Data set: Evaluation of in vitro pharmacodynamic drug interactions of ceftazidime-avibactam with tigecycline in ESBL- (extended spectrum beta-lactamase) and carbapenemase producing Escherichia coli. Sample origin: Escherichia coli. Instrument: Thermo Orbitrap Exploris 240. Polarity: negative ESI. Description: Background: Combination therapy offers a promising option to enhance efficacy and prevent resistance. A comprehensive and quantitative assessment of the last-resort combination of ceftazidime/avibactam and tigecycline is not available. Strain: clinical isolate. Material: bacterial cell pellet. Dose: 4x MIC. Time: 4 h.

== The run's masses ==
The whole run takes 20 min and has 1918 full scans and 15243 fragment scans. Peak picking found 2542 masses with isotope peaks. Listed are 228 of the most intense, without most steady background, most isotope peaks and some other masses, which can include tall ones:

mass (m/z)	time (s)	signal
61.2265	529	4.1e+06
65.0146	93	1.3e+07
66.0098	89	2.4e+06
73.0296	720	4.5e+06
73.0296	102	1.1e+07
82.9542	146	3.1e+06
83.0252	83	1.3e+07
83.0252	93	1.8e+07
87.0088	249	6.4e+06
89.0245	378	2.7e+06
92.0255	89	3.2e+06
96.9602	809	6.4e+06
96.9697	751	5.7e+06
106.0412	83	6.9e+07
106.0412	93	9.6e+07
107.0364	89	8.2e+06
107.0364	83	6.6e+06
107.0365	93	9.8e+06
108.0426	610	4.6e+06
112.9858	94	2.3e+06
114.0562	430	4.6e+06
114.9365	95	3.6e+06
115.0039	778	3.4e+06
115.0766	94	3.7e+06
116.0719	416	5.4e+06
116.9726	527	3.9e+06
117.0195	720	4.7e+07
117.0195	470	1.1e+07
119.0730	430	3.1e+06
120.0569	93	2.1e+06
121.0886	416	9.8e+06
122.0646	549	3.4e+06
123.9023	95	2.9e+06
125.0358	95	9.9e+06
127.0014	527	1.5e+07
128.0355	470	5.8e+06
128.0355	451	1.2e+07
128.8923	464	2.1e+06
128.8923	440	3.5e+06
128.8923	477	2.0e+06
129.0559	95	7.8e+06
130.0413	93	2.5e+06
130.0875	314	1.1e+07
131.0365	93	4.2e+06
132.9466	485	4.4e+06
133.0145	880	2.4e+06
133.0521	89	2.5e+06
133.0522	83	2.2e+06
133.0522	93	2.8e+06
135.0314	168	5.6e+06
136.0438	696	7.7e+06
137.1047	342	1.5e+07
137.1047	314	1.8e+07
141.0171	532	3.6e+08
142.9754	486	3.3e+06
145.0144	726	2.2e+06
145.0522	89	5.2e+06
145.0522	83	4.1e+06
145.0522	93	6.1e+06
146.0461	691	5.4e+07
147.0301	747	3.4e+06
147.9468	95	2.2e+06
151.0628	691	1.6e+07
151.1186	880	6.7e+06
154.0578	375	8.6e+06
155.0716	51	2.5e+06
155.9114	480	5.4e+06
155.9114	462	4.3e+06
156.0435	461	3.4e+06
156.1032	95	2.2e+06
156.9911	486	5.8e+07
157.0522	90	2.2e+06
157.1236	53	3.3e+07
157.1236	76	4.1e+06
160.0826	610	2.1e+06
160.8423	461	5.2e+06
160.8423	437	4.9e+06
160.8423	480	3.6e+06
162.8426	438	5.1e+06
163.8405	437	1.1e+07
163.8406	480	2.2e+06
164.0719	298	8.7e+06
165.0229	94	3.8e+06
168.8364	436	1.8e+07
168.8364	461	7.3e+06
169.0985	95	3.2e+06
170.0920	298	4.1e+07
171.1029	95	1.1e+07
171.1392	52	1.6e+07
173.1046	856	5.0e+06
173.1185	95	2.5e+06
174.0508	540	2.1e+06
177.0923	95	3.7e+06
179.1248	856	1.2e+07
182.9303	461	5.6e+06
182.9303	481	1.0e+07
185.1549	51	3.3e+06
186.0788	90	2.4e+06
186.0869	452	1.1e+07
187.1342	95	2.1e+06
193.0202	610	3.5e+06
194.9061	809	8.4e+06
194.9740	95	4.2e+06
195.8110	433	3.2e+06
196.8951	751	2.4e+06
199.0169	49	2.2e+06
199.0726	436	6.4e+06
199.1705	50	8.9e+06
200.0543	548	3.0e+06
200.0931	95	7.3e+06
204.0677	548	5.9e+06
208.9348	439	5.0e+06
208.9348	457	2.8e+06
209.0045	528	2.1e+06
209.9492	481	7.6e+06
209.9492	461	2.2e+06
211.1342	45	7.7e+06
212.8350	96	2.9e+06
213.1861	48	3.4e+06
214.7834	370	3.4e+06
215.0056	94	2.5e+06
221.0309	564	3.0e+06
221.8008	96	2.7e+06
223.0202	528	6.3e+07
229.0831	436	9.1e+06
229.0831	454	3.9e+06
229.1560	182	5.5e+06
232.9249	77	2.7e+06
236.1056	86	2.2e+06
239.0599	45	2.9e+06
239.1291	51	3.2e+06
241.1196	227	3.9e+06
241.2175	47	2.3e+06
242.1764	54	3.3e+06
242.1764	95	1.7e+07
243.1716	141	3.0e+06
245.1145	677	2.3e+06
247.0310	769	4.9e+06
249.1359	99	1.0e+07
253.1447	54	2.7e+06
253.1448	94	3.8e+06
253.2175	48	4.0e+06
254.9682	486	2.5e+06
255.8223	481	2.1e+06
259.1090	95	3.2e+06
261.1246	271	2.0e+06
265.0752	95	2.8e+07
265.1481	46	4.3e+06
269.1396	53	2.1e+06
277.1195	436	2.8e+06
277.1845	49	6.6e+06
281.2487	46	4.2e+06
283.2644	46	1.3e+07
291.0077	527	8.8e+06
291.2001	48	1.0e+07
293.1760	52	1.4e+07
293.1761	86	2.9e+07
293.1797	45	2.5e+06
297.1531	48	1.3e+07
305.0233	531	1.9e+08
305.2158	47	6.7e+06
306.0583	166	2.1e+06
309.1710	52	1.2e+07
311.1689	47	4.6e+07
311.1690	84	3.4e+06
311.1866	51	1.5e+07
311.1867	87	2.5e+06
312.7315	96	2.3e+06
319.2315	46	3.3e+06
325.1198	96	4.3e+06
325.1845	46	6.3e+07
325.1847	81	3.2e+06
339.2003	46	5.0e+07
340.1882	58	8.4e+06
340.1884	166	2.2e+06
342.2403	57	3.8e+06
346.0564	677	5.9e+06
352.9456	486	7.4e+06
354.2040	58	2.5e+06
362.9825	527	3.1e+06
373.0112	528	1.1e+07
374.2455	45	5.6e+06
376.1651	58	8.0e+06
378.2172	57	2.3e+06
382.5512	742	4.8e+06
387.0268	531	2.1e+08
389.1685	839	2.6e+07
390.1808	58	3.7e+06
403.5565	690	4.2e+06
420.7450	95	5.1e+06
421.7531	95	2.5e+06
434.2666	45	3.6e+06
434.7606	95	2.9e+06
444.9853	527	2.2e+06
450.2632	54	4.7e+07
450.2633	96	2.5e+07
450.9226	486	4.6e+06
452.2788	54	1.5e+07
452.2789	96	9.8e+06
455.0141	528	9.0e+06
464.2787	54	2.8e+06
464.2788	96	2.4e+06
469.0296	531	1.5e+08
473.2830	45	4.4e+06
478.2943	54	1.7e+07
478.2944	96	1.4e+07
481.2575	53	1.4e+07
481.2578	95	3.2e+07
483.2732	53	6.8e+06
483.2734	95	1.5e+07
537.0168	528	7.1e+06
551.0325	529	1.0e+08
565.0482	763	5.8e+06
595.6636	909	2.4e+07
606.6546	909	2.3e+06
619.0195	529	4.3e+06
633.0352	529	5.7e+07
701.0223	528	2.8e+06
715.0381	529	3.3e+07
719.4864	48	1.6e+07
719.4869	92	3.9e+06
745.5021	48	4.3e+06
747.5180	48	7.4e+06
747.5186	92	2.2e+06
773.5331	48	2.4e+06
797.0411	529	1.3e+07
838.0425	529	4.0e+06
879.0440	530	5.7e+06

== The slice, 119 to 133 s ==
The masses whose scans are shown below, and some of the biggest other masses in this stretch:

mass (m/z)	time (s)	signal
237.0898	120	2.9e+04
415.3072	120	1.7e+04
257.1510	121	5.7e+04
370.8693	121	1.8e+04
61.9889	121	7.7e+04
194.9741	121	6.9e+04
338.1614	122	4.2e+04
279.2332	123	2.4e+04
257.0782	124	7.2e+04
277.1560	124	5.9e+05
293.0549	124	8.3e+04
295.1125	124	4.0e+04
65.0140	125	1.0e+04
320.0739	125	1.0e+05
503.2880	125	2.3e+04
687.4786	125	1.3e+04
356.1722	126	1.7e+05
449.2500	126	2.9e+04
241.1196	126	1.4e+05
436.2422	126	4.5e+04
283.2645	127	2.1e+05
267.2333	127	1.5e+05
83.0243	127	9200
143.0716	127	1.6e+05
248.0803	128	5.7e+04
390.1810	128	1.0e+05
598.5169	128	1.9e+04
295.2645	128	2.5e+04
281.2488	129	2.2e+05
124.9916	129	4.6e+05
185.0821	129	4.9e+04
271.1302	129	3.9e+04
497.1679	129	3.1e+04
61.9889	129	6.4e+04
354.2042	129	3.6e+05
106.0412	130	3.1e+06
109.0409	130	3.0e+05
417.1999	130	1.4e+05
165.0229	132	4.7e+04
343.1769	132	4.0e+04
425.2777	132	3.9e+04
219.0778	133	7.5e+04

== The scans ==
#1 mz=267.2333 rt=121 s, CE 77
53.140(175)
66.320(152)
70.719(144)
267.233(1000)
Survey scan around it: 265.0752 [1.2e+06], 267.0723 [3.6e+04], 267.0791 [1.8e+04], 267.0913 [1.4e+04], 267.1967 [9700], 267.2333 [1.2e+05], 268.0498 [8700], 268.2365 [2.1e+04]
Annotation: Ion formula probably C17H31O2-. A better scan would help confirm this.

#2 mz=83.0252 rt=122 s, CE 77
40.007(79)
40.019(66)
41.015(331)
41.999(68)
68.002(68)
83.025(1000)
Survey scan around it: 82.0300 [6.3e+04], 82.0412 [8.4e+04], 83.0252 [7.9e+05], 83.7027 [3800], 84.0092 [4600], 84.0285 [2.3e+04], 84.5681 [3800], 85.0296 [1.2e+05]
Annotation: The ion is C3H3N2O-.
Peak formulas, by exact mass: 40.019 C2H2N- loss of HNCO; 41.999 CNO- loss of C2H3N; 68.002 C2N2O-•; 83.025 C3H3N2O- precursor

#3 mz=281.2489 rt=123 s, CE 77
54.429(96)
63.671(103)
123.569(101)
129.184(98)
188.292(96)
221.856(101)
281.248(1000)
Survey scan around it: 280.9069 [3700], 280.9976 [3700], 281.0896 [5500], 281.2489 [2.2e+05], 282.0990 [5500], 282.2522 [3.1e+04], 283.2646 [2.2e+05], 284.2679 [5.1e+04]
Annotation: The ion is C18H33O2-. A better scan would help confirm this.

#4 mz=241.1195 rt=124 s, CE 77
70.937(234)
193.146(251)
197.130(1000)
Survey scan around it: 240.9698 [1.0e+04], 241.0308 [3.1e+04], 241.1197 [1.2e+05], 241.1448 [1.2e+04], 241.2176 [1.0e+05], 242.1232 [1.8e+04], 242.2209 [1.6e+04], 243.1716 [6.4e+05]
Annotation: Likely formula C11H18N2O4 ([M-H]-, ion C11H17N2O4-). Likely class: Carboxylic acids and derivatives. The spectrum may be mixed.
Possible structures for C11H18N2O4 [M-H]- (probability): CC=C(NC(=O)C(NC=O)C(C)CC)C(=O)O (in silico): 0.10; Pyroglutamylleucine, CC(C)CC(NC(=O)C1CCC(=O)N1)C(=O)O: 0.07; PyroglutamylIsoleucine, CCC(C)C(NC(=O)C1CCC(=O)N1)C(=O)O: 0.03; none of these: 0.80
Peak formulas, by exact mass: 197.130 C10H17N2O2- loss of CO2

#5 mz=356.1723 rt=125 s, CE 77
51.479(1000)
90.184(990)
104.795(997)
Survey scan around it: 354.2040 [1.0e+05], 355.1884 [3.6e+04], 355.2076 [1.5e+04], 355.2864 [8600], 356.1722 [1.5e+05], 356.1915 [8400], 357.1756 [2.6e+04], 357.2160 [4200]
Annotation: Ion formula probably C17H26NO7-. This ion alone may not settle the call. Some main peaks are unassigned, so the spectrum may be mixed.

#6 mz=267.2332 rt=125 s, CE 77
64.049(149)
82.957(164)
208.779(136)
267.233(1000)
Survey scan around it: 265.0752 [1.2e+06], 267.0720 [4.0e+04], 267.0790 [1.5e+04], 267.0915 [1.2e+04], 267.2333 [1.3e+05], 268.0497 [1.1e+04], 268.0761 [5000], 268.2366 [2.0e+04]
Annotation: Ion formula probably C17H31O2-.

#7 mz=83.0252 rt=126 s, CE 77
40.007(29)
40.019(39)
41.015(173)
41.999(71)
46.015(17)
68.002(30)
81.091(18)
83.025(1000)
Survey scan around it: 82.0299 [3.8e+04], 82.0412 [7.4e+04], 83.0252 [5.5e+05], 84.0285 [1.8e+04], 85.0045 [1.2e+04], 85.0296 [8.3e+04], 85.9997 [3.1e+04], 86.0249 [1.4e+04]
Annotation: The ion is C3H3N2O-.
Peak formulas, by exact mass: 40.019 C2H2N- loss of HNCO; 41.999 CNO- loss of C2H3N; 68.002 C2N2O-•; 83.025 C3H3N2O- precursor

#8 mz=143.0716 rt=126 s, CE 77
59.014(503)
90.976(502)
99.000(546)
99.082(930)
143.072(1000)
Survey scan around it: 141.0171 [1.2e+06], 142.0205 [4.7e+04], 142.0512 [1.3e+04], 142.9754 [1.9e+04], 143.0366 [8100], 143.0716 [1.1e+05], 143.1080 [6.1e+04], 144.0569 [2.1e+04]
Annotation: Likely formula C7H12O3 ([M-H]-, ion C7H11O3-).
Possible structures for C7H12O3 [M-H]- (probability): n-valeryl acetic acid, CCCCC(=O)CC(=O)O: 0.08; 3-methyl-5-oxohexanoic acid, CC(=O)CC(C)CC(=O)O: 0.04; 2-ethyl-3-ketopentanoic acid, CCC(=O)C(CC)C(=O)O: 0.03; none of these: 0.85
Peak formulas, by exact mass: 59.014 C2H3O2- loss of C5H8O; 99.082 C6H11O- loss of CO2; 143.072 C7H11O3- precursor

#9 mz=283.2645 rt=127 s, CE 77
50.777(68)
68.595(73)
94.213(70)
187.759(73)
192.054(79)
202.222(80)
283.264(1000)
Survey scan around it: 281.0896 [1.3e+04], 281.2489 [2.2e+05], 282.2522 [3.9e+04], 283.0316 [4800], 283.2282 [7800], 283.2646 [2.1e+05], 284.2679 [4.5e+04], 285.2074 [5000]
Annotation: The ion is C18H35O2-. A better scan would help confirm this.

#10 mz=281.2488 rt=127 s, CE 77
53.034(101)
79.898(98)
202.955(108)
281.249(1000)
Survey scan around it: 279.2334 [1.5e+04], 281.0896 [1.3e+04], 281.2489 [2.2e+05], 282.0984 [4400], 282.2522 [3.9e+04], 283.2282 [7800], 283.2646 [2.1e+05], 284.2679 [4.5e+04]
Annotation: The ion is C18H33O2-.

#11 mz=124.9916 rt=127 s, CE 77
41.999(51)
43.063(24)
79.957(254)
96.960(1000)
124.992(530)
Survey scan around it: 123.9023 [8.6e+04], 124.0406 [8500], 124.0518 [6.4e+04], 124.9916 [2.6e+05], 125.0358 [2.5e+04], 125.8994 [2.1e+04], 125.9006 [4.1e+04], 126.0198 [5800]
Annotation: [M-H]- of C2H6O4S, probably Ethyl sulfate, CCOS(=O)(=O)O. Likely class: Organic sulfuric acids and derivatives.
Possible structures for C2H6O4S [M-H]- (probability): Ethyl sulfate, CCOS(=O)(=O)O: 0.80; none of these: 0.20
Peak formulas, by exact mass: 96.960 HO4S- hydrogen sulfate; 124.992 C2H5O4S- precursor

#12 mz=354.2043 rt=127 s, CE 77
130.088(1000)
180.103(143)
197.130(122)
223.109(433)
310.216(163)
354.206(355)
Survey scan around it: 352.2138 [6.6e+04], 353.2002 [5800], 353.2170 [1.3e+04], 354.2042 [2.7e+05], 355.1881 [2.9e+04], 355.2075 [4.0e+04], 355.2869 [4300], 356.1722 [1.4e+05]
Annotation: The ion is C17H28N3O5-.
Peak formulas, by exact mass: 130.088 C6H12NO2-; 180.103 C10H14NO2-; 197.130 C10H17N2O2-; 223.109 C11H15N2O3-; 354.206 C17H28N3O5- precursor

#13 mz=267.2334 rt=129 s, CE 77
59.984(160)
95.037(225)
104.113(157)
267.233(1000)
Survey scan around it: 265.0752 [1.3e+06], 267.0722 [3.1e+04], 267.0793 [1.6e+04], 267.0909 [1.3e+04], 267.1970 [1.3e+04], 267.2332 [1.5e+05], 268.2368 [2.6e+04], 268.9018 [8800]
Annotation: Ion formula probably C17H31O2-.

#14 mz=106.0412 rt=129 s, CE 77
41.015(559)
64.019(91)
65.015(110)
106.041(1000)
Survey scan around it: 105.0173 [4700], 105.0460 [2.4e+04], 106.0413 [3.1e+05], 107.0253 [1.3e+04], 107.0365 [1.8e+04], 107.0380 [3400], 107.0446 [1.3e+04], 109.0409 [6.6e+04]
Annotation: Likely formula C5H5N3 ([M-H]-, ion C5H4N3-).
Possible structures for C5H5N3 [M-H]- (probability): 5-ethynyl-1H-imidazol-2-amine, C#Cc1cnc(N)[nH]1: 0.11; CC(CC#N)=NC#N (in silico): 0.04; none of these: 0.85
Peak formulas, by exact mass: 64.019 C4H2N- loss of CH2N2; 65.015 C3HN2- loss of C2H3N; 106.041 C5H4N3- precursor

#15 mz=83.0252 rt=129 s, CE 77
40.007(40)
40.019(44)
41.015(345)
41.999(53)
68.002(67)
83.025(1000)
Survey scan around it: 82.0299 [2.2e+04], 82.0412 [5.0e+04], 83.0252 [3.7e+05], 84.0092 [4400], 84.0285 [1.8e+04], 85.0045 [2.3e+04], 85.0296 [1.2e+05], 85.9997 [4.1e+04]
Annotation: Likely formula C3H4N2O ([M-H]-, ion C3H3N2O-).
Possible structures for C3H4N2O [M-H]- (probability): N-cyanoacetamide, CC(=O)NC#N: 0.25; none of these: 0.75
Peak formulas, by exact mass: 40.019 C2H2N- loss of HNCO; 41.999 CNO- loss of C2H3N; 68.002 C2N2O-•; 83.025 C3H3N2O- precursor

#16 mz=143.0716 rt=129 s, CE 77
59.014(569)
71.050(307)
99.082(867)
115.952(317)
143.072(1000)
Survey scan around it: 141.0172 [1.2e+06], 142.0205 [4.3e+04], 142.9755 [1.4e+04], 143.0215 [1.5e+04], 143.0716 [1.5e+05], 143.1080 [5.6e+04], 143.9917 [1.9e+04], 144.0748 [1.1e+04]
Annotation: Likely formula C7H12O3 ([M-H]-, ion C7H11O3-).
Possible structures for C7H12O3 [M-H]- (probability): 7-oxoheptanoic acid, O=CCCCCCC(=O)O: 0.40; 7-hydroxyhept-2-enoic acid, O=C(O)C=CCCCCO: 0.07; 4-propionyl butyric acid, CCC(=O)CCCC(=O)O: 0.06; none of these: 0.47
Peak formulas, by exact mass: 59.014 C2H3O2- loss of C5H8O; 71.050 C4H7O- loss of C3H4O2; 99.082 C6H11O- loss of CO2; 143.072 C7H11O3- precursor

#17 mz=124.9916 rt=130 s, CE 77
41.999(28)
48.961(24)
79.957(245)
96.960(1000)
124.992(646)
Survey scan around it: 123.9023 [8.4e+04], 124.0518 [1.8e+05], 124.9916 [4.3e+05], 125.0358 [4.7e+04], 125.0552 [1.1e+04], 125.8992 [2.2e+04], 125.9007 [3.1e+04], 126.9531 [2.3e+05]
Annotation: [M-H]- of C2H6O4S, probably Ethyl sulfate, CCOS(=O)(=O)O. Likely class: Organic sulfuric acids and derivatives.
Possible structures for C2H6O4S [M-H]- (probability): Ethyl sulfate, CCOS(=O)(=O)O: 0.80; none of these: 0.20
Peak formulas, by exact mass: 96.960 HO4S- hydrogen sulfate; 124.992 C2H5O4S- precursor

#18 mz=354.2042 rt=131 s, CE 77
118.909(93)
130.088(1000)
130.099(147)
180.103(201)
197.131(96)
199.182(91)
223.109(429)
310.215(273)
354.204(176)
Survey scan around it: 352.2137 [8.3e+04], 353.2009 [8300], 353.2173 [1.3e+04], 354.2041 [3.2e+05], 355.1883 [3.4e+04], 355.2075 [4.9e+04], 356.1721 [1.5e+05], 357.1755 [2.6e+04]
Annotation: The ion is C17H28N3O5-.
Peak formulas, by exact mass: 130.088 C6H12NO2-; 130.099 C5H12N3O-; 180.103 C10H14NO2-; 199.182 C11H23N2O-; 223.109 C11H15N2O3-; 310.215 C16H28N3O3- loss of CO2; 354.204 C17H28N3O5- precursor

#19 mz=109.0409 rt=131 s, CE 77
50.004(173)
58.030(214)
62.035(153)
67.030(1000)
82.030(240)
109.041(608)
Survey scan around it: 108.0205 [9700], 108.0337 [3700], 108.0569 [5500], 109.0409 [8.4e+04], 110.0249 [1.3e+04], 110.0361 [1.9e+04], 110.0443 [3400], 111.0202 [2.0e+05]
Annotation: Likely formula C5H6N2O ([M-H]-, ion C5H5N2O-).
Possible structures for C5H6N2O [M-H]- (probability): N-[(Z)-2-cyanoethenyl]acetamide, CC(=O)NC=CC#N: 0.36; N-(1-cyanoethenyl)acetamide, C=C(C#N)NC(C)=O: 0.12; 1-Acetylimidazole, CC(=O)n1ccnc1: 0.04; none of these: 0.48
Peak formulas, by exact mass: 50.004 C3N- loss of C2H5NO; 67.030 C3H3N2- loss of C2H2O; 82.030 C4H4NO- loss of HCN; 109.041 C5H5N2O- precursor

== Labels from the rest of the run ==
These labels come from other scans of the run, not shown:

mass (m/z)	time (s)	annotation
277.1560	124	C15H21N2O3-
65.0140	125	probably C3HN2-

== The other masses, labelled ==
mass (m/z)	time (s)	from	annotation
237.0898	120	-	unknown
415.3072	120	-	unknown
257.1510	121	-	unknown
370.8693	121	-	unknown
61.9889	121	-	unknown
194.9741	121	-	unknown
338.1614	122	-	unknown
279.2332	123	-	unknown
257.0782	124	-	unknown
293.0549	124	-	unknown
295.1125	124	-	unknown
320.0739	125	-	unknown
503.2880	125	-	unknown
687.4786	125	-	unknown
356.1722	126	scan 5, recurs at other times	tentatively C17H26NO7- (the spectrum may be mixed) (perhaps background, or a peak's tail)
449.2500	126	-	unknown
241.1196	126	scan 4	probably C11H18N2O4 [M-H]- (the spectrum may be mixed)
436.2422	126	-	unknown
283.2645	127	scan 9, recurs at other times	probably C18H35O2- (perhaps background, or a peak's tail)
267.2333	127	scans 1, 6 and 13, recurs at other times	tentatively C17H31O2- (perhaps background, or a peak's tail)
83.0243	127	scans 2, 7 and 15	probably C3H4N2O [M-H]-
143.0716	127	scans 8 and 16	probably C7H12O3 [M-H]-
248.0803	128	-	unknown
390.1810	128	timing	probably [M+Cl]- of the molecule that gives 354.2042 (C17H29N3O5)
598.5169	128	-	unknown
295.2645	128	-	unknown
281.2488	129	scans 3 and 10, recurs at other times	probably C18H33O2- (perhaps background, or a peak's tail)
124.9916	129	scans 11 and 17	likely Ethyl sulfate, C2H6O4S [M-H]-
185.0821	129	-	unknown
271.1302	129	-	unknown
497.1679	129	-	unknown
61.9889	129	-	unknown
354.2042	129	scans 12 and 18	C17H28N3O5-, which with 390.1810 and 417.1999 fits [M-H]- of C17H29N3O5
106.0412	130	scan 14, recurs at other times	probably C5H5N3 [M-H]- (perhaps background, or a peak's tail)
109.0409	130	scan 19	probably C5H6N2O [M-H]-
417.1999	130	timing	probably [M+NO3]- of the molecule that gives 354.2042 (C17H29N3O5)
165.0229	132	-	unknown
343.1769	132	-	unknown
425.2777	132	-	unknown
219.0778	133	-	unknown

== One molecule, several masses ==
- At 129 s, 3 masses probably come from one molecule, C17H29N3O5: 354.2042 [M-H]-, 390.1810 [M+Cl]- and 417.1999 [M+NO3]-.